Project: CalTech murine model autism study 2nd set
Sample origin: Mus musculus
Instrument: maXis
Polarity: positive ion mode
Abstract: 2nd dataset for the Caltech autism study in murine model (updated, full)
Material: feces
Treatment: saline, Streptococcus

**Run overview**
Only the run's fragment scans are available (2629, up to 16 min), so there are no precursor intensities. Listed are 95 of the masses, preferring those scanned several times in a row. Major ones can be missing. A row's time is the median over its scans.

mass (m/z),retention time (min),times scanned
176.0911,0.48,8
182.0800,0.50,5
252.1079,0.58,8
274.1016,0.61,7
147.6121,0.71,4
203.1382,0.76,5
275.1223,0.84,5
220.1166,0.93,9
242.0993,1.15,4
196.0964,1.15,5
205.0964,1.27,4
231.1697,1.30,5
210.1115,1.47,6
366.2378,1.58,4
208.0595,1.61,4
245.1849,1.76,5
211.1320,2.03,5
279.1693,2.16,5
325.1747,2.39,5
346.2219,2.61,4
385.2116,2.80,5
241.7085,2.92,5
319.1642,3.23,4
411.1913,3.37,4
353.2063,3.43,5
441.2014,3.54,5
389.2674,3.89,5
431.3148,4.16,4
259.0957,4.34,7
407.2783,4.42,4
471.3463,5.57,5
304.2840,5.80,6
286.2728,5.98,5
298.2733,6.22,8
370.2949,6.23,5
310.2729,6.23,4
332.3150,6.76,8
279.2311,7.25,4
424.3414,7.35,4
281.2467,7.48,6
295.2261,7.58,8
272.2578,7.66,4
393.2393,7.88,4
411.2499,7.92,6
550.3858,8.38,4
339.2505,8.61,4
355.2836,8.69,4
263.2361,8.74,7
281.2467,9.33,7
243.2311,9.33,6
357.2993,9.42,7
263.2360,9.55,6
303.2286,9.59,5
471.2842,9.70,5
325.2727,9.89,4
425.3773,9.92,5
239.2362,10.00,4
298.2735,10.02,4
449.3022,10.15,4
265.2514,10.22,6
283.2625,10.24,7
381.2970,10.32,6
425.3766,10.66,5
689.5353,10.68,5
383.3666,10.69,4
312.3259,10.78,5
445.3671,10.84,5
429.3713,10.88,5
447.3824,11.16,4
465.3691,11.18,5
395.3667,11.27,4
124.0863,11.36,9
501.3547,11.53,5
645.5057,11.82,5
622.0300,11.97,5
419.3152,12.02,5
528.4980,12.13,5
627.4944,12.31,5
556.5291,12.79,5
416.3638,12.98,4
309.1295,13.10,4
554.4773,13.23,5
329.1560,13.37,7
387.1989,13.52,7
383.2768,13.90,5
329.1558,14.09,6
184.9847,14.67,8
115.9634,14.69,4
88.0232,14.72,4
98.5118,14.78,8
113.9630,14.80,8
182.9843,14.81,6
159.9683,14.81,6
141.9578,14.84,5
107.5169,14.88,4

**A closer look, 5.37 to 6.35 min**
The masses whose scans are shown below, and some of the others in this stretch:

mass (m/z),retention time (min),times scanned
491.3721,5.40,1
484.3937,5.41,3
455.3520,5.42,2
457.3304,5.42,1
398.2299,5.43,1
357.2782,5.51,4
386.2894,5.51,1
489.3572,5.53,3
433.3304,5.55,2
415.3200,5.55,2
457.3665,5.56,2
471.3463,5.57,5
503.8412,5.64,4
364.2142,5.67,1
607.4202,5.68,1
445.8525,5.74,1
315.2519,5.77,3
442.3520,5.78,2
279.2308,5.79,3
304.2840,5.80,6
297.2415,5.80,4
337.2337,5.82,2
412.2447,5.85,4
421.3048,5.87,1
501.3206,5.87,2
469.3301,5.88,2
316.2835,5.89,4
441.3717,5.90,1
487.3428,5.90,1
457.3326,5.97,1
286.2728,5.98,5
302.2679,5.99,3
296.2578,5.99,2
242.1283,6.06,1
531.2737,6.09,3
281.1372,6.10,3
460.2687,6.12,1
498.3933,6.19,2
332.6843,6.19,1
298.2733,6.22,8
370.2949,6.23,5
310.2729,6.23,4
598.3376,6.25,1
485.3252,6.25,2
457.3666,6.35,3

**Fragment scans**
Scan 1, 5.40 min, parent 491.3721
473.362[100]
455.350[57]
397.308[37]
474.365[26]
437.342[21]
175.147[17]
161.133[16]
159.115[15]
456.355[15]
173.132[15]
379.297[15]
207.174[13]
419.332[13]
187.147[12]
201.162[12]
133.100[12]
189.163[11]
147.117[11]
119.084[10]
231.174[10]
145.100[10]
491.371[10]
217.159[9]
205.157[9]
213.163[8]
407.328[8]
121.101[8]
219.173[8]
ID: C30H51O5+; most likely C30H50O5 as [M+H]+. No structure assigned.
Fragment ions:
  491.371 C30H51O5+ (precursor)
  473.362 C30H49O4+
  455.350 C30H47O3+
  437.342 C30H45O2+
  407.328 C29H43O+
  397.308 C27H41O2+
  379.297 C27H39O+
  231.174 C16H23O+
  219.173 C15H23O+
  217.159 C15H21O+
  213.163 C16H21+
  207.174 C14H23O+
  205.157 C14H21O+
  189.163 C14H21+
  187.147 C14H19+
  175.147 C13H19+
  173.132 C13H17+
  147.117 C11H15+
  145.100 C11H13+
  133.100 C10H13+
  121.101 C9H13+
  119.084 C9H11+

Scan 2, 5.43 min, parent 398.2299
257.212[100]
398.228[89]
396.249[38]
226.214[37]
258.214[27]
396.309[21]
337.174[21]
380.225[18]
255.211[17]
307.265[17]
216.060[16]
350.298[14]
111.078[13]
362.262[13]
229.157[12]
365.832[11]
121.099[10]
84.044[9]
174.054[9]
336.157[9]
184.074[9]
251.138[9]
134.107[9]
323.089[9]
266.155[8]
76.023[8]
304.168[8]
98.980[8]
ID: Best ion formula, uncertain: C17H37NO7P+.

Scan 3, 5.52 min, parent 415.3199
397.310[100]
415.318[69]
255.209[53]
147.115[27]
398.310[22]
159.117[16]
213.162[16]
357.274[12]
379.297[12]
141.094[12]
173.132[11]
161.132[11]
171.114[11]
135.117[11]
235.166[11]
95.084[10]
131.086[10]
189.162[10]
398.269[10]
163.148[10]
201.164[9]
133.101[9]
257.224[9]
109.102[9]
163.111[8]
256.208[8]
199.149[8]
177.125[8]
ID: Composition C27H43O3+; not identified further. Likely class: Steroids and steroid derivatives.
Fragment ions:
  415.318 C27H43O3+ (precursor)
  397.310 C27H41O2+
  379.297 C27H39O+
  255.209 C19H27+
  213.162 C16H21+
  201.164 C15H21+
  173.132 C13H17+
  163.111 C11H15O+
  161.132 C12H17+
  159.117 C12H15+
  135.117 C10H15+
  133.101 C10H13+
  95.084 C7H11+

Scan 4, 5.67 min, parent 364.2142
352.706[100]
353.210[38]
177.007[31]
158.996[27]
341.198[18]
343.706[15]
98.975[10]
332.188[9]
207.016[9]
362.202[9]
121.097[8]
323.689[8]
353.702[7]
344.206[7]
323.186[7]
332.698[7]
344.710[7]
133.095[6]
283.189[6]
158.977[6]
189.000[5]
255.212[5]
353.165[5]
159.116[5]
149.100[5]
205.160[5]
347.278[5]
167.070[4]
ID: Small ions: 159.116 C12H15+, 121.097 C4H13N2O2+.

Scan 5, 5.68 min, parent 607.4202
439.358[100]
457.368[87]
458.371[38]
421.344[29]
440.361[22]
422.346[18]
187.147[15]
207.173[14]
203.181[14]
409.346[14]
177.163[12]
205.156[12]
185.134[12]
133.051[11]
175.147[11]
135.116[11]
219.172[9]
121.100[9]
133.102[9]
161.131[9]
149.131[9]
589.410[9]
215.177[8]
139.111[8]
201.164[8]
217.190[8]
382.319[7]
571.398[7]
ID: C35H59O8+; most likely C35H58O8 as [M+H]+. No structure assigned. Likely class: Prenol lipids.
Fragment ions:
  589.410 C35H57O7+
  571.398 C35H55O6+
  457.368 C30H49O3+
  439.358 C30H47O2+
  409.346 C29H45O+
  219.172 C15H23O+
  207.173 C14H23O+
  201.164 C15H21+
  187.147 C14H19+
  177.163 C13H21+
  175.147 C13H19+
  161.131 C12H17+
  139.111 C9H15O+
  135.116 C10H15+
  121.100 C9H13+

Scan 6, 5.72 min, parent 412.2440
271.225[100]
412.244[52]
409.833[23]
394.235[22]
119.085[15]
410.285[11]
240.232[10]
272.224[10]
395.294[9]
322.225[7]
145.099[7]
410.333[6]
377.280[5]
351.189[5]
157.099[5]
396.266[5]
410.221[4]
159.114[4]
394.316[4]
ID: Level 3: LPE 13:0 | C18H38NO7P | [M+H]+.
Fragment ions:
  412.244 C18H39NO7P+ (precursor)
  394.235 C18H37NO6P+
  271.225 C16H31O3+
  240.232 C15H30NO+
  119.085 C9H11+

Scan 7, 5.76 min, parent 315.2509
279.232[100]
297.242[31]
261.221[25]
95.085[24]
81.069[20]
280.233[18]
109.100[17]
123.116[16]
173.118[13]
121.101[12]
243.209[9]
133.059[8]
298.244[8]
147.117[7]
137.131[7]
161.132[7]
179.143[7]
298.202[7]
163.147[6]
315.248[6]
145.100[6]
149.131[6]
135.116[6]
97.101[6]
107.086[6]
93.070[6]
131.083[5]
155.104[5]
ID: Composition C18H35O4+; not identified further.
Fragment ions:
  315.248 C18H35O4+ (precursor)
  297.242 C18H33O3+
  279.232 C18H31O2+
  261.221 C18H29O+
  243.209 C18H27+
  163.147 C12H19+
  161.132 C12H17+
  149.131 C11H17+
  147.117 C11H15+
  145.100 C11H13+
  135.116 C10H15+
  123.116 C9H15+
  121.101 C9H13+
  109.100 C8H13+
  107.086 C8H11+
  97.101 C7H13+
  95.085 C7H11+
  93.070 C7H9+
  81.069 C6H9+

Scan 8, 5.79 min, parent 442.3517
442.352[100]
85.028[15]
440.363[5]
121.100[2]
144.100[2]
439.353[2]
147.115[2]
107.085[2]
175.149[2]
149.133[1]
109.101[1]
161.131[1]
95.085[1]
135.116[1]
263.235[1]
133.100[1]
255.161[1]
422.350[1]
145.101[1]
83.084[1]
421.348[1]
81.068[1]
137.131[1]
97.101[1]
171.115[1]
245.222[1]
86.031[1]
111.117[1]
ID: Composition C25H48NO5+; not identified further.
Fragment ions:
  442.352 C25H48NO5+ (precursor)
  263.235 C18H31O+
  161.131 C12H17+
  149.133 C11H17+
  147.115 C11H15+
  145.101 C11H13+
  137.131 C10H17+
  135.116 C10H15+
  133.100 C10H13+
  121.100 C9H13+
  111.117 C8H15+
  109.101 C8H13+
  107.085 C8H11+
  97.101 C7H13+
  95.085 C7H11+
  85.028 C4H5O2+

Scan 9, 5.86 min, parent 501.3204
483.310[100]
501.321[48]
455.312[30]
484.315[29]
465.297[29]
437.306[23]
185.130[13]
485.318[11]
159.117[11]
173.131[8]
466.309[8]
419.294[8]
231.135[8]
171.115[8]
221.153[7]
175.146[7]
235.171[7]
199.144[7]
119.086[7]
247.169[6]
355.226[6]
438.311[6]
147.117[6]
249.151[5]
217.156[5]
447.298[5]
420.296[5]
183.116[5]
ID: Composition C30H45O6+; not identified further.
Fragment ions:
  501.321 C30H45O6+ (precursor)
  483.310 C30H43O5+
  465.297 C30H41O4+
  455.312 C29H43O4+
  419.294 C29H39O2+
  355.226 C23H31O3+
  247.169 C16H23O2+
  221.153 C14H21O2+
  183.116 C14H15+
  173.131 C13H17+
  159.117 C12H15+
  147.117 C11H15+
  119.086 C9H11+

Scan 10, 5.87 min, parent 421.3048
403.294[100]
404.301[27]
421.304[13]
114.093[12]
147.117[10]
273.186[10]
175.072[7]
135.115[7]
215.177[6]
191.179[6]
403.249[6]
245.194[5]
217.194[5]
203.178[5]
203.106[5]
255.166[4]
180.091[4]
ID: C24H41N2O4+; most likely C24H40N2O4 as [M+H]+. No structure assigned.
Fragment ions:
  421.304 C24H41N2O4+ (precursor)
  404.301 C24H40N2O3+•
  403.294 C24H39N2O3+
  217.194 C16H25+
  203.106 C13H15O2+
  191.179 C14H23+

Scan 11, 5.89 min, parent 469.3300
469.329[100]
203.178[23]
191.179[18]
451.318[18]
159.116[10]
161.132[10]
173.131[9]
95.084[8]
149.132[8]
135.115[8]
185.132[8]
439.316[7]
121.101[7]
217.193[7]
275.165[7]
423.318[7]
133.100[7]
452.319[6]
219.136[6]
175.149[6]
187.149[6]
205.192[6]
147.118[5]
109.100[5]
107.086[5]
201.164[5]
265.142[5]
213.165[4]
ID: Composition C30H45O4+; not identified further. Likely class: Prenol lipids.
Ranked candidates:
  C=C(C(=O)O)C1CCC2(C(=O)O)CCC3(C)C(CCC4C5(C)CCC(O)C(C)(C)C5CCC43C)C12 as [M+H-H2O]+, p=0.14
  CC1(C)CCC2(C(=O)O)CCC3(C)C(=CCC4C5(C)C=C(O)C(=O)C(C)(C)C5CCC43C)C2C1 as [M+H]+, p=0.06
  C=C(C)C1CCC2(C(=O)O)CCC3(C)C(CCC4C5(C)C=C(O)C(=O)C(C)(C)C5CCC43C)C12 as [M+H]+, p=0.04
  other, p=0.76
Fragment ions:
  469.329 C30H45O4+ (precursor)
  451.318 C30H43O3+
  265.142 C15H21O4+
  219.136 C14H19O2+
  203.178 C15H23+
  201.164 C15H21+
  191.179 C14H23+
  185.132 C14H17+
  173.131 C13H17+
  161.132 C12H17+
  159.116 C12H15+
  149.132 C11H17+
  133.100 C10H13+
  121.101 C9H13+
  109.100 C8H13+
  107.086 C8H11+
  95.084 C7H11+

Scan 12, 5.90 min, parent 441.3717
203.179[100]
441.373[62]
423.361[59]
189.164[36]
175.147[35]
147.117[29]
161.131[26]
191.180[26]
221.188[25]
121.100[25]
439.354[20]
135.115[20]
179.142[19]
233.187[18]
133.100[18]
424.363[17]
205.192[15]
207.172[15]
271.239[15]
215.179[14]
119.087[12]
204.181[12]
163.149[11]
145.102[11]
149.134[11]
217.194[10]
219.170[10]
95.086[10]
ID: Composition C30H49O2+; not identified further. Likely class: Prenol lipids.
Fragment ions:
  441.373 C30H49O2+ (precursor)
  423.361 C30H47O+
  221.188 C15H25O+
  217.194 C16H25+
  215.179 C16H23+
  203.179 C15H23+
  191.180 C14H23+
  189.164 C14H21+
  179.142 C12H19O+
  175.147 C13H19+
  161.131 C12H17+
  147.117 C11H15+
  133.100 C10H13+
  95.086 C7H11+

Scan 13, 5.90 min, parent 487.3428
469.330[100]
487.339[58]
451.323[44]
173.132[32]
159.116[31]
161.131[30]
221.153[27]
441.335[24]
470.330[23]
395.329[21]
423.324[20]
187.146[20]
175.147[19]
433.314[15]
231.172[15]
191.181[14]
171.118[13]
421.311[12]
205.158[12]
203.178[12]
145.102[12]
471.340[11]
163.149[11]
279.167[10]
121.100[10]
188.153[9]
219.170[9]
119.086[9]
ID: Composition C30H47O5+; not identified further.
Fragment ions:
  487.339 C30H47O5+ (precursor)
  469.330 C30H45O4+
  441.335 C29H45O3+
  423.324 C29H43O2+
  395.329 C28H43O+
  221.153 C14H21O2+
  205.158 C14H21O+
  203.178 C15H23+
  175.147 C13H19+
  173.132 C13H17+
  159.116 C12H15+
  121.100 C9H13+

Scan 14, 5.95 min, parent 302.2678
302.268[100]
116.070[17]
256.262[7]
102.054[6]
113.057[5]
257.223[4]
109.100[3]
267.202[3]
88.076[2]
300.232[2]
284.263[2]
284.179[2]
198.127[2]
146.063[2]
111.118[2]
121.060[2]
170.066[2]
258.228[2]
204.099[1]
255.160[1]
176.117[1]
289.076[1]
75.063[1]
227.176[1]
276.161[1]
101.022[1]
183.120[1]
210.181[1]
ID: Composition C17H36NO3+; not identified further.
Fragment ions:
  302.268 C17H36NO3+ (precursor)
  256.262 C16H34NO+
  116.070 C5H10NO2+
  109.100 C8H13+
  102.054 C4H8NO2+
  88.076 C4H10NO+

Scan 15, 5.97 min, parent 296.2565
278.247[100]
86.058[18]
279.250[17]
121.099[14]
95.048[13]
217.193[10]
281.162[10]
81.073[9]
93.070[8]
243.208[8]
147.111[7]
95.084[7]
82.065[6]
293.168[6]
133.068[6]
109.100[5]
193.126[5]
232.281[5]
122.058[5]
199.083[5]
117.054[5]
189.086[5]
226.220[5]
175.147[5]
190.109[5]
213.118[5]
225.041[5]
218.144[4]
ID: Best ion formula, uncertain: C18H34NO2+.
Fragment ions:
  278.247 C18H32NO+
  109.100 C8H13+
  95.084 C7H11+
  95.048 C6H7O+
  93.070 C7H9+
  82.065 C5H8N+

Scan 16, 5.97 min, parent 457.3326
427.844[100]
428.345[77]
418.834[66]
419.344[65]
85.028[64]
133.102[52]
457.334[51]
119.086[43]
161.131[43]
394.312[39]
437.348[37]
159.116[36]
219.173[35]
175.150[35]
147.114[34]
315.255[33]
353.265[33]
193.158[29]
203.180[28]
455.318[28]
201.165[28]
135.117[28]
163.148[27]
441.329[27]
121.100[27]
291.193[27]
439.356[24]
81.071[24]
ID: Small ions: 163.148 C12H19+, 159.116 C12H15+, 135.117 C10H15+, 121.100 C9H13+, 119.086 C9H11+, 85.028 C4H5O2+.

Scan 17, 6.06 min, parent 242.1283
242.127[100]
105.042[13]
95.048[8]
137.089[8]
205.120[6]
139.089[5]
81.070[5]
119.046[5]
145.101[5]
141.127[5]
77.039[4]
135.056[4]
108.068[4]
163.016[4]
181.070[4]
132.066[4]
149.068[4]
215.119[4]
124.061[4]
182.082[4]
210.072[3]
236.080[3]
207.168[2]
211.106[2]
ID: Small ions: 145.101 C11H13+, 81.070 C6H9+.

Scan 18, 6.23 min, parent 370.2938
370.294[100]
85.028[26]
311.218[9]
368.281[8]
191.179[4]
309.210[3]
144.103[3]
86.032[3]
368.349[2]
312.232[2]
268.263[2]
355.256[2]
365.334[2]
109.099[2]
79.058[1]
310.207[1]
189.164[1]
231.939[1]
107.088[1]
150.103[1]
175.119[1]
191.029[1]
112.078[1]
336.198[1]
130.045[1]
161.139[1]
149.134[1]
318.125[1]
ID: Level 3: CAR 14:1 | C21H39NO4 | [M+H]+.
Fragment ions:
  370.294 C21H40NO4+ (precursor)
  268.263 C17H34NO+
  191.179 C14H23+
  189.164 C14H21+
  85.028 C4H5O2+

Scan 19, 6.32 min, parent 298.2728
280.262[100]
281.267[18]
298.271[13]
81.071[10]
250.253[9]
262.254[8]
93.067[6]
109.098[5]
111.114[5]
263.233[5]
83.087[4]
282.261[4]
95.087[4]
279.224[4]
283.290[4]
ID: Composition C18H36NO2+; not identified further. A better scan would help confirm this.
Fragment ions:
  298.271 C18H36NO2+ (precursor)
  280.262 C18H34NO+
  250.253 C17H32N+

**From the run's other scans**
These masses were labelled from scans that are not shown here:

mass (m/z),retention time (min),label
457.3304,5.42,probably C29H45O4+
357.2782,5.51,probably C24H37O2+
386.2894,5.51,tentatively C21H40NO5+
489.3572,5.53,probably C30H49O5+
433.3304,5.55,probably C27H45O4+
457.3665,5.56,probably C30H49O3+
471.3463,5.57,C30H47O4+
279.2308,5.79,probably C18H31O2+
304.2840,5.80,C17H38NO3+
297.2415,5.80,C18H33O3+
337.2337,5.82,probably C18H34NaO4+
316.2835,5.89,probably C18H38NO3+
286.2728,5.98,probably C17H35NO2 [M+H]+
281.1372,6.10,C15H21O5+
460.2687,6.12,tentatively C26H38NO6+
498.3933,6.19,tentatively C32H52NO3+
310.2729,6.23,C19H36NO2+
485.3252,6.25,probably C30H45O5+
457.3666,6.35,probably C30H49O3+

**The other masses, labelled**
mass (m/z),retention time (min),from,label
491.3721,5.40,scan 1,probably C30H50O5 [M+H]+
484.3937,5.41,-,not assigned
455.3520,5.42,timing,probably [M+H-2H2O]+ of the molecule that gives 491.3721 (C30H50O5)
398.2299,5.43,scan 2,tentatively C17H37NO7P+
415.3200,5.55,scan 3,C27H43O3+
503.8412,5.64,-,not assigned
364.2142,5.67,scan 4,not assigned
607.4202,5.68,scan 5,probably C35H58O8 [M+H]+
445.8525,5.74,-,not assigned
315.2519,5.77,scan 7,C18H35O4+
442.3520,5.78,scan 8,C25H48NO5+
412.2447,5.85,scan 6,"LPE 13:0, C18H38NO7P [M+H]+"
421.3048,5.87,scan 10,probably C24H40N2O4 [M+H]+
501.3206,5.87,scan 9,C30H45O6+
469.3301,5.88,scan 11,C30H45O4+
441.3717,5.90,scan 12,C30H49O2+
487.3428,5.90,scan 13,C30H47O5+
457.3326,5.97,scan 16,not assigned
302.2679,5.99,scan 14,C17H36NO3+
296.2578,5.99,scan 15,tentatively C18H34NO2+
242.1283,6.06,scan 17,not assigned
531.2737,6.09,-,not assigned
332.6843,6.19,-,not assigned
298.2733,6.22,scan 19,probably C18H36NO2+
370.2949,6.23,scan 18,"CAR 14:1, C21H39NO4 [M+H]+"
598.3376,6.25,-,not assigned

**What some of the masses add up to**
- At 5.40 min, 2 masses probably come from one molecule, C30H50O5: 491.3721 [M+H]+ and 455.3520 [M+H-2H2O]+.